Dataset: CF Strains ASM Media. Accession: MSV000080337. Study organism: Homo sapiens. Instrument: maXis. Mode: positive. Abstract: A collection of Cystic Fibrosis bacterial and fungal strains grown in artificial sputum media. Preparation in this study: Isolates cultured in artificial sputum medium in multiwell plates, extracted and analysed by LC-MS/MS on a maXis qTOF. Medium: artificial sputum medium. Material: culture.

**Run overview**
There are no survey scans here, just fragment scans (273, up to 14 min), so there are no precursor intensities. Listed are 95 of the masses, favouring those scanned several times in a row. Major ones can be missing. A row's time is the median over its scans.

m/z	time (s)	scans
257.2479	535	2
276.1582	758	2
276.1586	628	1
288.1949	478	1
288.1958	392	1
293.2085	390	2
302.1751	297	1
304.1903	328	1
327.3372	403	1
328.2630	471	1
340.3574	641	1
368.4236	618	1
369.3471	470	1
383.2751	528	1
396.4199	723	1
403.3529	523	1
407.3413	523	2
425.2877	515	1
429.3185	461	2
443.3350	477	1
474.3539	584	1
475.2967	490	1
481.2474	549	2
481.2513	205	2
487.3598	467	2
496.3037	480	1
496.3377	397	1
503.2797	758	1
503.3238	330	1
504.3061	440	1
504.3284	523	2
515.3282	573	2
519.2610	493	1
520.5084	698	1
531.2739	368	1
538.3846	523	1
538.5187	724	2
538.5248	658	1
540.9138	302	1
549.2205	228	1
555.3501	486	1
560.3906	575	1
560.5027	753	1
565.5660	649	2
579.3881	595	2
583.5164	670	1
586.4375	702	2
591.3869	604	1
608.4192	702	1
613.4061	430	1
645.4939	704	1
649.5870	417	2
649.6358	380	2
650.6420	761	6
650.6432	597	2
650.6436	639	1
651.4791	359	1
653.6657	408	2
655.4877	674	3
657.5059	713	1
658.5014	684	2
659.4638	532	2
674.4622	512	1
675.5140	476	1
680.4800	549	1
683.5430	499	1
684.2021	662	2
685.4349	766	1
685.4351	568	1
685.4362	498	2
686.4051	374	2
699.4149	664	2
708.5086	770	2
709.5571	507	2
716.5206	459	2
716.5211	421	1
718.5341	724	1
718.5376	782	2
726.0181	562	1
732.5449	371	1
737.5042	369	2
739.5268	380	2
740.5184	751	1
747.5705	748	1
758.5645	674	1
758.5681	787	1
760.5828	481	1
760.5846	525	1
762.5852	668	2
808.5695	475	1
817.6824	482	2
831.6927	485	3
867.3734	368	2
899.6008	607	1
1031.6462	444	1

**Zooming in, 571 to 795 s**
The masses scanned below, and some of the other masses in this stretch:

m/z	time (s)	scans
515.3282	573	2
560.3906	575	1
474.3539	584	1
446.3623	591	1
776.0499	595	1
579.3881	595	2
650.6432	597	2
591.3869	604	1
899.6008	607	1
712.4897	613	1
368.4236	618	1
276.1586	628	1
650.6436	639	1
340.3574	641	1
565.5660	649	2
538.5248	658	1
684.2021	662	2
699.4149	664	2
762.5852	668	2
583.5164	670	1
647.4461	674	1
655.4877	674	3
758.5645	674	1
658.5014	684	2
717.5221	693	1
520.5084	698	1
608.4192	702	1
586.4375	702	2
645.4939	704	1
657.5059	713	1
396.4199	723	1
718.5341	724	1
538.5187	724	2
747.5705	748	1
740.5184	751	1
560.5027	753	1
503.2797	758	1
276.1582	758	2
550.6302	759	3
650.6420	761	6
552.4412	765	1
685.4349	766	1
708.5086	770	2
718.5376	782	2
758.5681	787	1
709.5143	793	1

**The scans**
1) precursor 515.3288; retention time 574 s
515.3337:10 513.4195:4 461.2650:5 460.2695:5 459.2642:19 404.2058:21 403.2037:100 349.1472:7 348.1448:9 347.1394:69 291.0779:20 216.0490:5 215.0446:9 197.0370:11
Likely formula C31H47O4P ([M+H]+, ion C31H48O4P+). (p = 0.86).
Assigned peaks:
  515.3337 = precursor
  459.2642 = C27H40O4P+ (C4H8 lost)
  403.2037 = C23H32O4P+
  347.1394 = C19H24O4P+
  291.0779 = C15H16O4P+
Possible structures for C31H47O4P [M+H]+ (probability):
  CC(=O)CP(=O)(Oc1ccc(C(C)(C)C)cc1C(C)(C)C)Oc1ccc(C(C)(C)C)cc1C(C)(C)C (in silico) 0.06
  CC(C)(C)c1cc2c(c(C(C)(C)C)c1)OP(=O)(O)Oc1c(cc(C(C)(C)C)cc1C(C)(C)C)CCC2 0.06
  something else 0.88

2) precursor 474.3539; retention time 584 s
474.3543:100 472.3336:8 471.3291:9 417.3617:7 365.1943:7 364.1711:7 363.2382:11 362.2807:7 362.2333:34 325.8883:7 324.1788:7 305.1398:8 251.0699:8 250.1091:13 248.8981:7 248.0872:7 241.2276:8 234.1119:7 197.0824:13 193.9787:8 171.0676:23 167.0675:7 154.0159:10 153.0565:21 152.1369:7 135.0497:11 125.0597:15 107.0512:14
Ion formula probably C29H48NO4+. This scan alone may not settle the call.

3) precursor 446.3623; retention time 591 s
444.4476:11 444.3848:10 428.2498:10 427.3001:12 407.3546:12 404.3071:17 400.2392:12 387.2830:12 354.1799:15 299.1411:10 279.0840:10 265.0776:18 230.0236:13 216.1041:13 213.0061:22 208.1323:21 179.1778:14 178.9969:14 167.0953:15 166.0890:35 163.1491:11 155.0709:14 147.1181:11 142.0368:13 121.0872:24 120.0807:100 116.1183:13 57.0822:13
Likely formula C28H47NO3 ([M+H]+, ion C28H48NO3+).

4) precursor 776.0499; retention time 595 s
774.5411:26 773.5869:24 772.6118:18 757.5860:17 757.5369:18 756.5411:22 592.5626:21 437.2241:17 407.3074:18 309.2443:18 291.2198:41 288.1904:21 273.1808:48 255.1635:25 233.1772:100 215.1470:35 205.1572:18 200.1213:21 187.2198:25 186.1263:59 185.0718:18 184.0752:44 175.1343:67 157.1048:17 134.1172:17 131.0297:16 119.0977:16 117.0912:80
Fragments with one fitting formula: 134.1172 C6H16NO2+.

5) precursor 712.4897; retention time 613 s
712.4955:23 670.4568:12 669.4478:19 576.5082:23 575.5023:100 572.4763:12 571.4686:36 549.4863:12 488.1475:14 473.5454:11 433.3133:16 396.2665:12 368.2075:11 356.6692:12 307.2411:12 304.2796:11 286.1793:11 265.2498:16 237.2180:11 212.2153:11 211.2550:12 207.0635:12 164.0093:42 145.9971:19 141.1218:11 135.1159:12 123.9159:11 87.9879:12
Ion formula probably C39H71NO8P+. This scan alone may not settle the call. (p = 0.66).
Assigned peaks:
  712.4955 = precursor
  669.4478 = C37H66O8P+ (C2H5N lost)
  575.5023 = C37H67O4+
  572.4763 = C33H67NO4P+
  571.4686 = C37H63O4+
  549.4863 = C35H65O4+
  396.2665 = C22H39NO3P+
  207.0635 = C11H11O4+
  135.1159 = C10H15+

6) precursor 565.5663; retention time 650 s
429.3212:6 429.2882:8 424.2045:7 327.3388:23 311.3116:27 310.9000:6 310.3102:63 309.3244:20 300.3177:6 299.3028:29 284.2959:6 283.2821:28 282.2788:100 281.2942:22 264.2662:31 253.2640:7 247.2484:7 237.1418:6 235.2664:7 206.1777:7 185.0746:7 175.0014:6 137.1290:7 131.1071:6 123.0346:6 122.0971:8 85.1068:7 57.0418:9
Ion formula probably C36H73N2O2+. (p = 0.57).
Assigned peaks:
  327.3388 = C20H43N2O+
  310.3102 = C20H40NO+
  309.3244 = C20H41N2+
  284.2959 = C18H38NO+
  282.2788 = C18H36NO+
  281.2942 = C18H37N2+
  253.2640 = C16H33N2+
  131.1071 = C7H15O2+
  122.0971 = C8H12N+
Possible structures for C36H72N2O2 [M+H]+ (probability):
  N-[2-(hexadecanoylamino)ethyl]octadecanamide, CCCCCCCCCCCCCCCCCC(=O)NCCNC(=O)CCCCCCCCCCCCCCC 0.26
  N-[4-(hexadecanoylamino)butyl]hexadecanamide, CCCCCCCCCCCCCCCC(=O)NCCCCNC(=O)CCCCCCCCCCCCCCC 0.07
  something else 0.67

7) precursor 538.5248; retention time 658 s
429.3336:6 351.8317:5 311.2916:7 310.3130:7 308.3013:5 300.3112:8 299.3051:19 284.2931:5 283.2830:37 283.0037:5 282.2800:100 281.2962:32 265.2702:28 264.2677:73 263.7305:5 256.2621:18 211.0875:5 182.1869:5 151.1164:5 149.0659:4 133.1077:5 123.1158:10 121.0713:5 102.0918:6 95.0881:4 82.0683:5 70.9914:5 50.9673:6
A weak lead: Cer 34:1;O2, C34H67NO3, [M+H]+. This scan alone may not settle the call. (p = 0.52).
Assigned peaks:
  310.3130 = C20H40NO+
  284.2931 = C18H38NO+
  282.2800 = C18H36NO+
  264.2677 = C18H34N+
  256.2621 = C16H34NO+
  123.1158 = C9H15+
  102.0918 = C5H12NO+

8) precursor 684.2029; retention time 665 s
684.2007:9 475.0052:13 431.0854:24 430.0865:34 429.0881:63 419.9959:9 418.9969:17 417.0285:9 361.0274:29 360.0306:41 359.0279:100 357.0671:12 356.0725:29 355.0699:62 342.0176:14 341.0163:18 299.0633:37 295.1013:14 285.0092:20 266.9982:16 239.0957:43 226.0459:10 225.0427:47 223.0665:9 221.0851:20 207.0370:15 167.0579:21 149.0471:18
Likely siloxane background ion. This scan alone may not settle the call. (p = 0.93)

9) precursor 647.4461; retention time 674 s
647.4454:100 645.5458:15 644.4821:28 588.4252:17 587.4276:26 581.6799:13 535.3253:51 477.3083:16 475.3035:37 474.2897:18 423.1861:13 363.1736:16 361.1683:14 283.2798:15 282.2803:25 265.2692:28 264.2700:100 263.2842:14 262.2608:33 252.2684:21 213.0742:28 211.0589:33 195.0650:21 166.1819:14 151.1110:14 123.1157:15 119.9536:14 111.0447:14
Neutral losses: C2H4O2 to 587.4276.

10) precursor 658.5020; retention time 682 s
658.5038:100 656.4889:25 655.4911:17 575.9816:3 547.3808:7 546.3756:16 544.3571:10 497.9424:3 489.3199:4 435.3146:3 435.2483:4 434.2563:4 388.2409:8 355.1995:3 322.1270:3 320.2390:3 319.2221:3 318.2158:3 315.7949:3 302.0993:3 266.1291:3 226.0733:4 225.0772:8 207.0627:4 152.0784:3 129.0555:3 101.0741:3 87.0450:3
Ion formula probably C38H69NNaO6+. Another ion of the same compound would help confirm this. (p = 0.64).
Assigned peaks:
  658.5038 = precursor
  546.3756 = C30H53NNaO6+
  544.3571 = C30H51NNaO6+
  489.3199 = C27H46NaO6+
  320.2390 = C23H30N+
  319.2221 = C18H32NaO3+
  225.0772 = C11H13O5+
  207.0627 = C9H12NaO4+
  129.0555 = C6H9O3+
  87.0450 = C4H7O2+

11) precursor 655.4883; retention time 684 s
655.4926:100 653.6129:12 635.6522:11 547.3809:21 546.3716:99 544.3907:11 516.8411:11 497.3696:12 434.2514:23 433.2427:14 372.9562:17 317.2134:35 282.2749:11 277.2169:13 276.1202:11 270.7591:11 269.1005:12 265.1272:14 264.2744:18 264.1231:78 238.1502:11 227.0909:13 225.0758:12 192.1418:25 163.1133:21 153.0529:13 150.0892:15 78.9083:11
Ion formula probably C39H68NaO6+. This spectrum alone may not be enough to confirm it. Some main peaks are unassigned, so the spectrum may be mixed.

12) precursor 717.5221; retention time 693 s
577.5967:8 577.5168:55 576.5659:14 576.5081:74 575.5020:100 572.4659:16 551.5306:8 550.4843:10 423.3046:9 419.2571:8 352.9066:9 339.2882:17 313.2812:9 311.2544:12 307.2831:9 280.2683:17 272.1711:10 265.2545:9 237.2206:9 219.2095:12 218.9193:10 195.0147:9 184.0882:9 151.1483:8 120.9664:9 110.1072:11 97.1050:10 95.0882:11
A weak lead: PE 34:2, C39H74NO8P, [M+H]+. The selected precursor is its M+1 isotope peak. (p = 0.55)

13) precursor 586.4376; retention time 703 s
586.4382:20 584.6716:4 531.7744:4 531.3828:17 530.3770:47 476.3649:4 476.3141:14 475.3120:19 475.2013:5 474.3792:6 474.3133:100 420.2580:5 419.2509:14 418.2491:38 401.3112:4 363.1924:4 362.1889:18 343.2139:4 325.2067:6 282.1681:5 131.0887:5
Likely formula C36H60NO3P ([M+H]+, ion C36H61NO3P+). (p = 0.78). Likely class: Benzene and substituted derivatives.
Assigned peaks:
  586.4382 = precursor
  530.3770 = C32H53NO3P+ (C4H8 lost)
  474.3133 = C28H45NO3P+
  418.2491 = C24H37NO3P+
  362.1889 = C20H29NO3P+
Possible structures for C36H60NO3P [M+H]+ (probability):
  CCCCN(CCCC)P(=O)(Oc1ccc(C(C)(C)C)cc1C(C)(C)C)Oc1ccc(C(C)(C)C)cc1C(C)(C)C (in silico) 0.11
  CC(C)(C)c1cc(C(C)(C)C)c(OP(N)(=O)Oc2c(C(C)(C)C)cc(C(C)(C)C)cc2C(C)(C)C)c(C(C)(C)C)c1 (in silico) 0.03
  something else 0.86

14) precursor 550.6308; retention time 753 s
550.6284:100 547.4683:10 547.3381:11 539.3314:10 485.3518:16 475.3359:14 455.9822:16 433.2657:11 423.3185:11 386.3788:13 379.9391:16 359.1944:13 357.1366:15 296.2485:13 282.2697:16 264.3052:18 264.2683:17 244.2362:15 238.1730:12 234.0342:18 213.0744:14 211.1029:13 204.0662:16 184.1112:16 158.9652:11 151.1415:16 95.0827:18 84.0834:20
Ion formula probably C38H80N+. This scan alone may not settle the call. Some main peaks are unassigned, so the spectrum may be mixed.

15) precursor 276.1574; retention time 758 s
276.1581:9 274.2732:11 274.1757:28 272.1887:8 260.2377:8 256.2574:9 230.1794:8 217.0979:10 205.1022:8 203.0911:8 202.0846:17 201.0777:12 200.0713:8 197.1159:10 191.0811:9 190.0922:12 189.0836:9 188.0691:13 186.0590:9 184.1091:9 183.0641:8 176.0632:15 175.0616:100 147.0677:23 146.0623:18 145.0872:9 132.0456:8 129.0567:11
Likely formula C16H21NO3 ([M+H]+, ion C16H22NO3+). This scan alone may not settle the call. (p = 0.87).
Assigned peaks:
  276.1581 = precursor
  205.1022 = C16H13+
  202.0846 = C12H12NO2+ (C4H10O lost)
  197.1159 = C11H17O3+ (C5H5N lost)
  188.0691 = C11H10NO2+ (C5H12O lost)
  145.0872 = C7H13O3+
  132.0456 = C8H6NO+
Possible structures for C16H21NO3 [M+H]+ (probability):
  3-hydroxy-2-(7-hydroxyheptyl)-1H-quinolin-4-one, OCCCCCCCc1nc2ccccc2c(O)c1O (in silico) 0.09
  CCCC(O)CCCc1nc2ccccc2c(O)c1O (in silico) 0.03
  something else 0.88

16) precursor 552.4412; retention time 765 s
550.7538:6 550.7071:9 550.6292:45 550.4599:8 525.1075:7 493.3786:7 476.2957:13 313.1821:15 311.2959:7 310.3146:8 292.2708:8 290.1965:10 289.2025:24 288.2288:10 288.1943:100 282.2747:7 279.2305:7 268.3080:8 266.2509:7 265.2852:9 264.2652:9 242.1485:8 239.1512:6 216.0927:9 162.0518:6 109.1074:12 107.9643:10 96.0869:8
Ion formula probably C36H58NO3+. (p = 0.54).
Assigned peaks:
  313.1821 = C20H25O3+
  311.2959 = C20H39O2+
  288.1943 = C18H26NO2+
  279.2305 = C18H31O2+

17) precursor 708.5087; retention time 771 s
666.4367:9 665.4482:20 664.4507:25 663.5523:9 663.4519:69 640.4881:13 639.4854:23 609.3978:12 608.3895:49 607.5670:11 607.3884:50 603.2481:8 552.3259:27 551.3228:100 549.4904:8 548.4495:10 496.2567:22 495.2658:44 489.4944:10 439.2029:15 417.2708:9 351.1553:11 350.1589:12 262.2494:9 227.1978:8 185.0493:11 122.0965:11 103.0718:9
Neutral losses: C2H7N to 663.4519. Fragments with one fitting formula: 122.0965 C8H12N+. Tentative formulas, best first: C40H70NO9+, score 0.11.

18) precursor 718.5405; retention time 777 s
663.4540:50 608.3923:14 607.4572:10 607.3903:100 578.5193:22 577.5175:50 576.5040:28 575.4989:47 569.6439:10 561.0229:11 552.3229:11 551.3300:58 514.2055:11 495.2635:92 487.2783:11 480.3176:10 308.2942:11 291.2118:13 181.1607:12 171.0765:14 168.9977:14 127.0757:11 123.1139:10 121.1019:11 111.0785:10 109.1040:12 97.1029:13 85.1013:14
Ion formula probably C39H77NO8P+. Some main peaks are unassigned, so the spectrum may be mixed.

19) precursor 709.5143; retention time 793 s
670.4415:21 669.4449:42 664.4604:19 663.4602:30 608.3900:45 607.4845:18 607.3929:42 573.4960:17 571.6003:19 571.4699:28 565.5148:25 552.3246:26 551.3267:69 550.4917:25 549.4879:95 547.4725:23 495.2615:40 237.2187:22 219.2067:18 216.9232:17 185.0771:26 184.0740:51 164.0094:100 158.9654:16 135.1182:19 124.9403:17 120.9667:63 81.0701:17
Neutral losses: C2H7N to 664.4604. Fragments with one fitting formula: 135.1182 C10H15+, 81.0701 C6H9+.

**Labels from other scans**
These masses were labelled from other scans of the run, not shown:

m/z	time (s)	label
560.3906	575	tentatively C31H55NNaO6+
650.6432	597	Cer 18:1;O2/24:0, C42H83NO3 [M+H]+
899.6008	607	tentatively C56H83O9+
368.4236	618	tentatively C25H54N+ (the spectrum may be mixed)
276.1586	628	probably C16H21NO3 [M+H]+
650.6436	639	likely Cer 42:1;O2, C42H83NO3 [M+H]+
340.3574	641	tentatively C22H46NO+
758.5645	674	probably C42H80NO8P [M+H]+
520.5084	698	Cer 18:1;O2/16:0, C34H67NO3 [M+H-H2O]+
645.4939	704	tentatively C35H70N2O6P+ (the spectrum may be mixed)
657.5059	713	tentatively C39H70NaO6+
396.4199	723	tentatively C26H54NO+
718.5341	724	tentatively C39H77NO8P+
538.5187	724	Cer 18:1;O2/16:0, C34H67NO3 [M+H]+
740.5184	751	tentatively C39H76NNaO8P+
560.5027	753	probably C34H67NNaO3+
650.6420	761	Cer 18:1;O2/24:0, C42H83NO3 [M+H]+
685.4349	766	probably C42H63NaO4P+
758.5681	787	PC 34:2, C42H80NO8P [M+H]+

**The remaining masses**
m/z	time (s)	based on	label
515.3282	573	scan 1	probably C31H47O4P [M+H]+
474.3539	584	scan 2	tentatively C29H48NO4+
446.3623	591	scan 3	probably C28H47NO3 [M+H]+
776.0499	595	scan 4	not assigned
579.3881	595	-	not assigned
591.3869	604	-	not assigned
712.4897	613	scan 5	tentatively C39H71NO8P+
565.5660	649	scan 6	tentatively C36H73N2O2+
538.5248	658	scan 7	tentatively Cer 34:1;O2, C34H67NO3 [M+H]+
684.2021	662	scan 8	probably a siloxane background ion
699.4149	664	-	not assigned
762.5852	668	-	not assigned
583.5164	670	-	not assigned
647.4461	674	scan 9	not assigned
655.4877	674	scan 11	tentatively C39H68NaO6+ (the spectrum may be mixed)
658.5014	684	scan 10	tentatively C38H69NNaO6+
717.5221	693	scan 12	perhaps an isotope peak of C39H75NO8P+
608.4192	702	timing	probably [M+Na]+ of the molecule that gives 586.4375 (C36H60NO3P)
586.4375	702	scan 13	probably C36H60NO3P [M+H]+
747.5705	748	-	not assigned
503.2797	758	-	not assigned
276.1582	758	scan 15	probably C16H21NO3 [M+H]+
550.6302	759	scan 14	tentatively C38H80N+ (the spectrum may be mixed)
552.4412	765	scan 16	tentatively C36H58NO3+
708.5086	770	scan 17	not assigned
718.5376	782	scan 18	tentatively C39H77NO8P+ (the spectrum may be mixed)
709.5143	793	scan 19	not assigned

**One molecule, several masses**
- At 702 s, 2 masses probably come from one molecule, C36H60NO3P: 586.4375 [M+H]+ and 608.4192 [M+Na]+.